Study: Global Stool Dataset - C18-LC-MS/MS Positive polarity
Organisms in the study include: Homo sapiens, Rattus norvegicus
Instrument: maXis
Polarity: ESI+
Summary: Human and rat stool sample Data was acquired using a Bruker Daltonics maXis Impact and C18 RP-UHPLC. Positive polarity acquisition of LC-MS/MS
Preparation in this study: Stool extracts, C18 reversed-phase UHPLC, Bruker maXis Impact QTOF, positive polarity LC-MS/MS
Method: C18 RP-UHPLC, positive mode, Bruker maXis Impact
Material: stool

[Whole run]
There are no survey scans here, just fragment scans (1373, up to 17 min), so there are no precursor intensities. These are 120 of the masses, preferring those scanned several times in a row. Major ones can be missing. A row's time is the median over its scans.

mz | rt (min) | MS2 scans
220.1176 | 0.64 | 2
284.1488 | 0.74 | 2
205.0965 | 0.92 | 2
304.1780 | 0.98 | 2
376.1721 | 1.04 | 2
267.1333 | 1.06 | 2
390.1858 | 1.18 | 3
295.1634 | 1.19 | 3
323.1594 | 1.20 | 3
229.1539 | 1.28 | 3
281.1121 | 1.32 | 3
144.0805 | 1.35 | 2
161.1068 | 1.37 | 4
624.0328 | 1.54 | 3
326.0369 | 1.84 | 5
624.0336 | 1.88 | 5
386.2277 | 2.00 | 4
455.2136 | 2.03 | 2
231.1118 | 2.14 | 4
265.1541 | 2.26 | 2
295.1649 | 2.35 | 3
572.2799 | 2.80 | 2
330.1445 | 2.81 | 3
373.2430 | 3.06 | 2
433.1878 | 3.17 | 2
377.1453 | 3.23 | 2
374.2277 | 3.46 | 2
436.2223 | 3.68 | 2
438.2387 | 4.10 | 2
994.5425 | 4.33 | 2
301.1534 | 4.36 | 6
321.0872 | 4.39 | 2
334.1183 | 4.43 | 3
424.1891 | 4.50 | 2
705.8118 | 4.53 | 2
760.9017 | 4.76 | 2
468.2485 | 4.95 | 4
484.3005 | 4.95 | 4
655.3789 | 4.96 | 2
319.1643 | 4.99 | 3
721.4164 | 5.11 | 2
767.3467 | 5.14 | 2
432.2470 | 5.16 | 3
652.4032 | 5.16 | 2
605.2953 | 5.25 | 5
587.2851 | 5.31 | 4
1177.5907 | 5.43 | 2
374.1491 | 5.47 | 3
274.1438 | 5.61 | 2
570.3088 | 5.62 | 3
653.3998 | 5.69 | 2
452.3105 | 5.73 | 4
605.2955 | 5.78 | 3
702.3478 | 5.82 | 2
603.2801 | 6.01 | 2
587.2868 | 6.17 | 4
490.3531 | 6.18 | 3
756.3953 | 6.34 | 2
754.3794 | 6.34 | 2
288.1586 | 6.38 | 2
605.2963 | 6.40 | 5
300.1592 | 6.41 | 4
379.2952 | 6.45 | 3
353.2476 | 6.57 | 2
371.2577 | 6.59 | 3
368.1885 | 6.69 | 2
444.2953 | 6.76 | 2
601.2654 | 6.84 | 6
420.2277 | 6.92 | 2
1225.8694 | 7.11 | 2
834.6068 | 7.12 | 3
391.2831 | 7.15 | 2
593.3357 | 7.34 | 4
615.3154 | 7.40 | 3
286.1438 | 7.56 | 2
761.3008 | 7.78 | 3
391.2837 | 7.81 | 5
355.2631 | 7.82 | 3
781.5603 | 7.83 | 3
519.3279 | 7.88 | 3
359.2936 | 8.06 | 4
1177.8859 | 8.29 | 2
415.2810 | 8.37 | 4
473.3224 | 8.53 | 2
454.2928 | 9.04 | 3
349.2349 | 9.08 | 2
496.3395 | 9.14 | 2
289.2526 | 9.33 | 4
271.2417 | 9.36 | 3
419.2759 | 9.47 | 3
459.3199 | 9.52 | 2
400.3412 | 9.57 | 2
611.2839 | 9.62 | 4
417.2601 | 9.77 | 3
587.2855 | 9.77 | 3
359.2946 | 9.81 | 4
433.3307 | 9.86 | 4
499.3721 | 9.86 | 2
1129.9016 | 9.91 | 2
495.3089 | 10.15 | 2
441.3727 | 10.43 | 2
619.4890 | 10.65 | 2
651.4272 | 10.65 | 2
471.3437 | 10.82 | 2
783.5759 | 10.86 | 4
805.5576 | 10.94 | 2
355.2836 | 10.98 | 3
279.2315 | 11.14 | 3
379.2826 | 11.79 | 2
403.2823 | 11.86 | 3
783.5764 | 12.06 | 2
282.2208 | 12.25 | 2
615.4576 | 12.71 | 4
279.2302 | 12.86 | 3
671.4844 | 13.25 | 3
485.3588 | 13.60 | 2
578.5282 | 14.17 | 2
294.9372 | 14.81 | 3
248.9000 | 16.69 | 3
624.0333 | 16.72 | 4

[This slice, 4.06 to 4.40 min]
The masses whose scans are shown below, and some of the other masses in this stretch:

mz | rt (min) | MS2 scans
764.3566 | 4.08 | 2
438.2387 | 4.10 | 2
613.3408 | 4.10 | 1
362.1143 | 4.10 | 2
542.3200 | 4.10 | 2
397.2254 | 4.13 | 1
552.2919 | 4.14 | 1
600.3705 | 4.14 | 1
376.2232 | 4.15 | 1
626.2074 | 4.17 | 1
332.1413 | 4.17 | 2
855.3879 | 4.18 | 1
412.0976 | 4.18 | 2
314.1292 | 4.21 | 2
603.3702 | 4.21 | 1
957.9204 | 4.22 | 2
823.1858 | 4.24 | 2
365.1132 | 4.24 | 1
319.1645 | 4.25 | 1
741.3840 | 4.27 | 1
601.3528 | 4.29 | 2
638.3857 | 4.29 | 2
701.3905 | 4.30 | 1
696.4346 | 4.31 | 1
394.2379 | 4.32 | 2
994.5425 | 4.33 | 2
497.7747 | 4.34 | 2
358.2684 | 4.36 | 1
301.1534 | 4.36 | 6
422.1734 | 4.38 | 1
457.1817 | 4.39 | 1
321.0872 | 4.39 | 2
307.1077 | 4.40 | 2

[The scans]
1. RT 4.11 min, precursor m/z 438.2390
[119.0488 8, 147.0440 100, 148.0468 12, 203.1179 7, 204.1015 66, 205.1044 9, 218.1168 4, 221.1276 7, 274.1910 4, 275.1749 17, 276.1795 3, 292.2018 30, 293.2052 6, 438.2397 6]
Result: Putatively Dicoumaroyl Spermidine (C25H31N3O4, [M+H]+): C(CCNC(=O)C=Cc1ccc(O)cc1)CNCCCNC(=O)C=Cc1ccc(O)cc1. Compound class: Benzenoids > Benzene and substituted derivatives.
Fragment ions:
  438.2397: precursor
  292.2018: C16H26N3O2+
  275.1749: C16H23N2O2+
  274.1910: C16H24N3O+
  221.1276: C12H17N2O2+ (piece *NCCCNC(=O)C=Cc1ccc(O)cc1)
  204.1015: C12H14NO2+ (piece *CCCNC(=O)C=Cc1ccc(O)cc1)
  203.1179: C12H15N2O+
  147.0440: C9H7O2+ coumaroyl acylium
  119.0488: C8H7O+ (piece *C=Cc1ccc(O)cc1)

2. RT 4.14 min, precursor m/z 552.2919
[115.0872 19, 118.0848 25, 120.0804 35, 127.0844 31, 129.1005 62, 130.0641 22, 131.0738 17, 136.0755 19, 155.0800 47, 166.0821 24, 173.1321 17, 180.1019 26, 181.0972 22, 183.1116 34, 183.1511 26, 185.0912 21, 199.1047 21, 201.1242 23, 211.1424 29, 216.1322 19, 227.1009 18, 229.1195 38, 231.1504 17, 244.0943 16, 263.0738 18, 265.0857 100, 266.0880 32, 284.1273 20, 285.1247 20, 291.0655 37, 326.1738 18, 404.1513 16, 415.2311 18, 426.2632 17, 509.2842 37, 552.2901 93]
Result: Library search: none. Formula: undetermined. Precursor loses HNCO to 509.2842. Fragments with one fitting formula: 173.1321 C13H17+, 136.0755 C8H10NO+, 130.0641 C9H8N+, 120.0804 C8H10N+. Often a marker: 136.0755 (tyrosine immonium), 130.0641 (indole methylene), 120.0804 (phenylalanine immonium); isomers are possible.

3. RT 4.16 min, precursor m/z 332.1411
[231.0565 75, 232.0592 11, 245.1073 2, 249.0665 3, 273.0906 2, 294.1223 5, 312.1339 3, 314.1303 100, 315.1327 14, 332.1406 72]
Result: Ion formula C17H19FN3O3+; adduct and structure open. (p = 1.00). Class: Quinolines and derivatives.
Fragment ions:
  332.1406: precursor
  314.1303: C17H17FN3O2+ (H2O lost)
  294.1223: C17H16N3O2+
  231.0565: C12H8FN2O2+

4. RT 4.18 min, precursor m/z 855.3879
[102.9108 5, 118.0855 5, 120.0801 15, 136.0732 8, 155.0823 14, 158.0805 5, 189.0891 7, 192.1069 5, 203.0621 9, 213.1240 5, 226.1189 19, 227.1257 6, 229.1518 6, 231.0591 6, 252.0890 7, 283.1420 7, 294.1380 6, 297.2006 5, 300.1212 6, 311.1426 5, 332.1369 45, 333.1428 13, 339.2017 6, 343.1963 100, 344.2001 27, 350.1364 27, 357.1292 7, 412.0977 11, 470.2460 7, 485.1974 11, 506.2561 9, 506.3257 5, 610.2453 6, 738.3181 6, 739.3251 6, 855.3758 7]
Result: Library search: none. Formula: undetermined. Fragments with one fitting formula: 120.0801 C8H10N+, 118.0855 C5H12NO2+.

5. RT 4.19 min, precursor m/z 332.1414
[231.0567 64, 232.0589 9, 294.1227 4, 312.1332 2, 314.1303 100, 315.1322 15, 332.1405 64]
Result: Ion formula C17H19FN3O3+; adduct and structure open. (p = 1.00). Class: Quinolines and derivatives.
Fragment ions:
  332.1405: precursor
  314.1303: C17H17FN3O2+ (H2O lost)
  231.0567: C12H8FN2O2+

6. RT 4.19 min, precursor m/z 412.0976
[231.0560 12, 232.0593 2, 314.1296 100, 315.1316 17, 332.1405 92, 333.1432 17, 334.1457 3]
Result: [M+H]+ of C17H18FN3O6S; best candidate, uncertain: sulfociprofloxacin, O=C(O)c1cn(C2CC2)c2cc(N3CCN(S(=O)(=O)O)CC3)c(F)cc2c1=O. (p = 0.69). Class: Quinolines and derivatives.
Fragment ions:
  332.1405: C17H19FN3O3+ (SO3 lost)
  314.1296: C17H17FN3O2+ (H2O4S lost)
  231.0560: C12H8FN2O2+
Ranked candidates for C17H18FN3O6S [M+H]+:
  sulfociprofloxacin, O=C(O)c1cn(C2CC2)c2cc(N3CCN(S(=O)(=O)O)CC3)c(F)cc2c1=O, p=69%
  something else, p=31%

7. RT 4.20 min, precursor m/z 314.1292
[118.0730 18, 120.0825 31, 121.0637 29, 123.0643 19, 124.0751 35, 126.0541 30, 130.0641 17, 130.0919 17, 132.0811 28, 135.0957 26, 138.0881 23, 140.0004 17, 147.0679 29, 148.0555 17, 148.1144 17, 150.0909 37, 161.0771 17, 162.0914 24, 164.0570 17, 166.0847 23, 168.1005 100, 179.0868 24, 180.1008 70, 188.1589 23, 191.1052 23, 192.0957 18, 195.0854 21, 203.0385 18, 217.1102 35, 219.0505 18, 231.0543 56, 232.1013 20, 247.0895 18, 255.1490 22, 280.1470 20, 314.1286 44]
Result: Ion formula C17H17FN3O2+; adduct and structure open. Another ion of the same compound would help confirm this. (p = 0.96).
Fragment ions:
  314.1286: precursor
  191.1052: C12H15O2+
  180.1008: C10H14NO2+
  179.0868: C11H12FO+
  168.1005: C9H14NO2+
  166.0847: C9H12NO2+
  164.0570: C8H8N2O2+•
  150.0909: C9H12NO+
  148.0555: C9H7FN+
  130.0641: C9H8N+
  126.0541: C6H8NO2+
  124.0751: C7H10NO+
  121.0637: C8H9O+
  120.0825: C5H11FNO+

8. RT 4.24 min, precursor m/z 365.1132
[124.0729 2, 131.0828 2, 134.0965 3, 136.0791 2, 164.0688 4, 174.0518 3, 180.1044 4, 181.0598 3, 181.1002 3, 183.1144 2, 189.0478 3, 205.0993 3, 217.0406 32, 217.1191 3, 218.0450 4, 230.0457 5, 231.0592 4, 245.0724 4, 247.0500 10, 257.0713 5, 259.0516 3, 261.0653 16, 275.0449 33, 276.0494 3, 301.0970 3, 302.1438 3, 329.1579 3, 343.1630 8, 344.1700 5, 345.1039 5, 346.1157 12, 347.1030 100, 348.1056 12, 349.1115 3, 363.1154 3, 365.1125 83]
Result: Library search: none. Ranked ion formulas (unconfirmed): C17H18FN2O6+, score 0.62. The first would be C17H17FN2O6 as [M+H]+. Assuming C17H18FN2O6+: peaks explained: 347.1030 C17H16FN2O5+, 275.0449 C13H8FN2O4+, 257.0713 C14H10FN2O2+, 231.0592 C8H11N2O6+, 230.0457 C9H9FNO5+, 217.0406 C11H6FN2O2+. Precursor loses H2O to 347.1030.

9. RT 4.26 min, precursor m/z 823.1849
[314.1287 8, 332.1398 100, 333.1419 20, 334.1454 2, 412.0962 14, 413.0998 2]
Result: Appears at about the same time as scan 6, and together they fit one molecule, C17H18FN3O6S, as [M+H]+ there and [2M+H]+ here. The ion is then C34H37F2N6O12S2+.

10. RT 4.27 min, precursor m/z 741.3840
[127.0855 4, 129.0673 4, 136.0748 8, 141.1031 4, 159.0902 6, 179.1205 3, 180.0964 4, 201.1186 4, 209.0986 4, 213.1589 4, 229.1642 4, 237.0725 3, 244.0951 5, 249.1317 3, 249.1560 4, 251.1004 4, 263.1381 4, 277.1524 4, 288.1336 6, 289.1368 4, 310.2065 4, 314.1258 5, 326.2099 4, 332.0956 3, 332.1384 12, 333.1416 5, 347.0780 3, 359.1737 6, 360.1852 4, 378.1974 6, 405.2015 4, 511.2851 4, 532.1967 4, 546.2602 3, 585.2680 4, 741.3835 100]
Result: Tentative composition C32H62NaO17+. Another ion of the same compound would help confirm this.

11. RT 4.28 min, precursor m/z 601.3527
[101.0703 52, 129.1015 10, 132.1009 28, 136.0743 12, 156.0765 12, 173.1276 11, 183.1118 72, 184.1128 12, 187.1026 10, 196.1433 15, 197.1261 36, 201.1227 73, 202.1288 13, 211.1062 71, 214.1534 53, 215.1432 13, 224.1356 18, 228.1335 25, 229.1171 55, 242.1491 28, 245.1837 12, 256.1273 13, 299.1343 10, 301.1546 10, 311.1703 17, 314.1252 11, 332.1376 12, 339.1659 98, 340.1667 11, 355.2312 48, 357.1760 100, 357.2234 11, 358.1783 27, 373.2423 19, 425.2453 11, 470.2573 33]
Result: C27H49N6O9+; most likely C27H48N6O9 as [M+H]+. No structure assigned. (p = 0.90). Class: Carboxylic acids and derivatives.
Fragment ions:
  470.2573: C21H36N5O7+
  373.2423: C17H33N4O5+
  357.1760: C15H25N4O6+
  339.1659: C15H23N4O5+
  301.1546: C17H21N2O3+
  299.1343: C12H19N4O5+
  242.1491: C11H20N3O3+
  229.1171: C10H17N2O4+
  228.1335: C10H18N3O3+
  215.1432: C15H19O+
  214.1534: C10H20N3O2+
  211.1062: C10H15N2O3+
  201.1227: C9H17N2O3+
  197.1261: C8H15N5O+•
  196.1433: C10H18N3O+
  183.1118: C9H15N2O2+
  173.1276: C8H17N2O2+
  156.0765: C6H10N3O2+
  136.0743: C8H10NO+
  132.1009: C6H14NO2+
  129.1015: C6H13N2O+
  101.0703: C4H9N2O+

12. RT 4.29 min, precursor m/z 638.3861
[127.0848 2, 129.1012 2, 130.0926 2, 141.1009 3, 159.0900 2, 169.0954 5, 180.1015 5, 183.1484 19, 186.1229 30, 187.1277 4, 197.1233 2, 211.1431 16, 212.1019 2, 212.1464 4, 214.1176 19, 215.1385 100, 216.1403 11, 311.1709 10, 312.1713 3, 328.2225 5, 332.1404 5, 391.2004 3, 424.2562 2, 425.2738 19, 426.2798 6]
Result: C30H52N7O8+; most likely C30H51N7O8 as [M+H]+. No structure assigned. (p = 0.91). Class: Polypeptides.
Fragment ions:
  425.2738: C21H37N4O5+
  311.1709: C14H23N4O4+
  215.1385: C10H19N2O3+
  214.1176: C9H16N3O3+
  211.1431: C11H19N2O2+
  186.1229: C8H16N3O2+
  183.1484: C10H19N2O+
  180.1015: C10H14NO2+

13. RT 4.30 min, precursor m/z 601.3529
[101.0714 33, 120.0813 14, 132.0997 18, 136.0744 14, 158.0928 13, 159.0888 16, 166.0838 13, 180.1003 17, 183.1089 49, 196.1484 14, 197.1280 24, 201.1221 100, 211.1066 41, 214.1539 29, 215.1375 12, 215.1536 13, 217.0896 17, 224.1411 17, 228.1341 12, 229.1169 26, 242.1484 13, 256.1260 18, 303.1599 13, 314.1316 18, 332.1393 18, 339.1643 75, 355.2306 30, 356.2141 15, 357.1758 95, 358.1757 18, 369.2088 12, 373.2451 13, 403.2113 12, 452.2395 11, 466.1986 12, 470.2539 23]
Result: C27H49N6O9+; most likely C27H48N6O9 as [M+H]+. No structure assigned. (p = 0.87). Class: Carboxylic acids and derivatives.
Fragment ions:
  403.2113: C12H31N6O9+
  357.1758: C15H25N4O6+
  332.1393: C8H22N5O9+
  242.1484: C11H20N3O3+
  229.1169: C10H17N2O4+
  228.1341: C10H18N3O3+
  224.1411: C13H20O3+•
  215.1536: C14H19N2+
  215.1375: C10H19N2O3+
  214.1539: C10H20N3O2+
  211.1066: C10H15N2O3+
  201.1221: C9H17N2O3+
  197.1280: C10H17N2O2+
  183.1089: C4H15N4O4+
  180.1003: C8H12N4O+•
  136.0744: C8H10NO+
  120.0813: C8H10N+
  101.0714: C4H9N2O+

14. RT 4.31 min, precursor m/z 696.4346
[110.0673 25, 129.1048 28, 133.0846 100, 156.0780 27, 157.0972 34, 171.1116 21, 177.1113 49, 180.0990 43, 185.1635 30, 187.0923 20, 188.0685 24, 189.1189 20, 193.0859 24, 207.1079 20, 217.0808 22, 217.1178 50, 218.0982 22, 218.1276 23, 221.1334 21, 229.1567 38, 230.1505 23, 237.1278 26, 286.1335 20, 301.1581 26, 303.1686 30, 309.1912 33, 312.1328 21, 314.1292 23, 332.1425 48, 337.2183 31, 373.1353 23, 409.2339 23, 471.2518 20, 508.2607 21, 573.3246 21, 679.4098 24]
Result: Tentative composition C30H66NO16+. A better scan would help confirm this.

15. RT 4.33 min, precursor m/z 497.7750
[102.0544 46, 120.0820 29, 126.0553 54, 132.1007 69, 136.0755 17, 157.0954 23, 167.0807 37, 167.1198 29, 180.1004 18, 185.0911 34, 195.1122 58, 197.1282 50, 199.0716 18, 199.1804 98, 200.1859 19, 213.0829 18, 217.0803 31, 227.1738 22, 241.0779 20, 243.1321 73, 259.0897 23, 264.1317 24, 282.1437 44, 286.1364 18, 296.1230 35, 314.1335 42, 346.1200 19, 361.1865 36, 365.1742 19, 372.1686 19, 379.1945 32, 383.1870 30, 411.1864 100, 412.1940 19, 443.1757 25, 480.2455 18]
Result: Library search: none. Formula: undetermined. Fragments with one fitting formula: 136.0755 C8H10NO+, 126.0553 C6H8NO2+, 102.0544 C4H8NO2+. Often a marker: 136.0755 (tyrosine immonium); isomers are possible.

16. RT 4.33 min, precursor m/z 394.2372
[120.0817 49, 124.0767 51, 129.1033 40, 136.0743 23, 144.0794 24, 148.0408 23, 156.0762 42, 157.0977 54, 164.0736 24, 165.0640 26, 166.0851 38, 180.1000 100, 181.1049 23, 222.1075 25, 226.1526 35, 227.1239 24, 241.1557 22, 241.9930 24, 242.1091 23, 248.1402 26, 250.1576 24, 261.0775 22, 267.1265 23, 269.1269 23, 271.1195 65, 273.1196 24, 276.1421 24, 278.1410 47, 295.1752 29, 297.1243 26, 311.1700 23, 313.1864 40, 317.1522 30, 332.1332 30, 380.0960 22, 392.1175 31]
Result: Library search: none. Formula: undetermined. Fragments with one fitting formula: 156.0762 C6H10N3O2+, 144.0794 C10H10N+.

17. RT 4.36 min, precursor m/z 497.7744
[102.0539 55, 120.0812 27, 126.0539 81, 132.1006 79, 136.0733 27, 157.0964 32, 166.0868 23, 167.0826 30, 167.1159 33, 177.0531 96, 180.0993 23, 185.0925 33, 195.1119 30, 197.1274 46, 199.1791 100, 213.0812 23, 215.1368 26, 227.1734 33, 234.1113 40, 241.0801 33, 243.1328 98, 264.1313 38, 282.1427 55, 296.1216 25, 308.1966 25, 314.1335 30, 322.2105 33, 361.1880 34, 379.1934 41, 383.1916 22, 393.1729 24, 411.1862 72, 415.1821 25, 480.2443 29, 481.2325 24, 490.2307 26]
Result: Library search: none. Formula: undetermined. Fragments with one fitting formula: 120.0812 C8H10N+, 102.0539 C4H8NO2+. Often a marker: 120.0812 (phenylalanine immonium); isomers are possible.

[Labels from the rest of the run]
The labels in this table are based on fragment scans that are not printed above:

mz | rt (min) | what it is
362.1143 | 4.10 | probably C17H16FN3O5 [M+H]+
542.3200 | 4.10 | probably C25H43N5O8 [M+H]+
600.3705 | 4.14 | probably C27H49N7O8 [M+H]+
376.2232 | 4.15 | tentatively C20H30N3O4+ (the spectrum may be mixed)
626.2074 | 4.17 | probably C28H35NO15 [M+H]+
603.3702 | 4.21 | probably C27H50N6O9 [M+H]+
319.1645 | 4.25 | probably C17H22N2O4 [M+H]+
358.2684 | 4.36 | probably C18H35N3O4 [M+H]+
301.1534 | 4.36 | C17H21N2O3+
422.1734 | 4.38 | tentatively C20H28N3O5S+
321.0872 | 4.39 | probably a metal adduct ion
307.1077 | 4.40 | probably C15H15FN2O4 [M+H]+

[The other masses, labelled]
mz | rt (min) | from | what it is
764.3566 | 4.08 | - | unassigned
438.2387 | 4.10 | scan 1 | putatively Dicoumaroyl Spermidine, C25H31N3O4 [M+H]+
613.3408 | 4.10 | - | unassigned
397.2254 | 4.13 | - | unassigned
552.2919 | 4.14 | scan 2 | unassigned
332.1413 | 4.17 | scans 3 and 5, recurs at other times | C17H19FN3O3+ (perhaps background, or a peak's tail)
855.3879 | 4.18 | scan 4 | unassigned
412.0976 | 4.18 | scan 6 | tentatively sulfociprofloxacin, C17H18FN3O6S [M+H]+
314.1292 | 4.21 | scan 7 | probably C17H17FN3O2+
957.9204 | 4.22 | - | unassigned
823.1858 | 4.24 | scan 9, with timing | probably [2M+H]+ of the molecule that gives 412.0976 (tentatively sulfociprofloxacin)
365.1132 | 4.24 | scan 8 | unassigned
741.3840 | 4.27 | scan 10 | tentatively C32H62NaO17+
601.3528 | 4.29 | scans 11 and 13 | probably C27H48N6O9 [M+H]+
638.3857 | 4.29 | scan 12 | probably C30H51N7O8 [M+H]+
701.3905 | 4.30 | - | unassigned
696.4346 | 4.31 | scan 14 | tentatively C30H66NO16+
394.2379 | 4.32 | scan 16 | unassigned
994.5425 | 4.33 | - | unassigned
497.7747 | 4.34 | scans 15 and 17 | unassigned
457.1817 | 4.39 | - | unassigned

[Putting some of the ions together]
- At 4.18 min, 2 masses probably come from one molecule, tentatively sulfociprofloxacin (C17H18FN3O6S): 412.0976 [M+H]+ and 823.1858 [2M+H]+.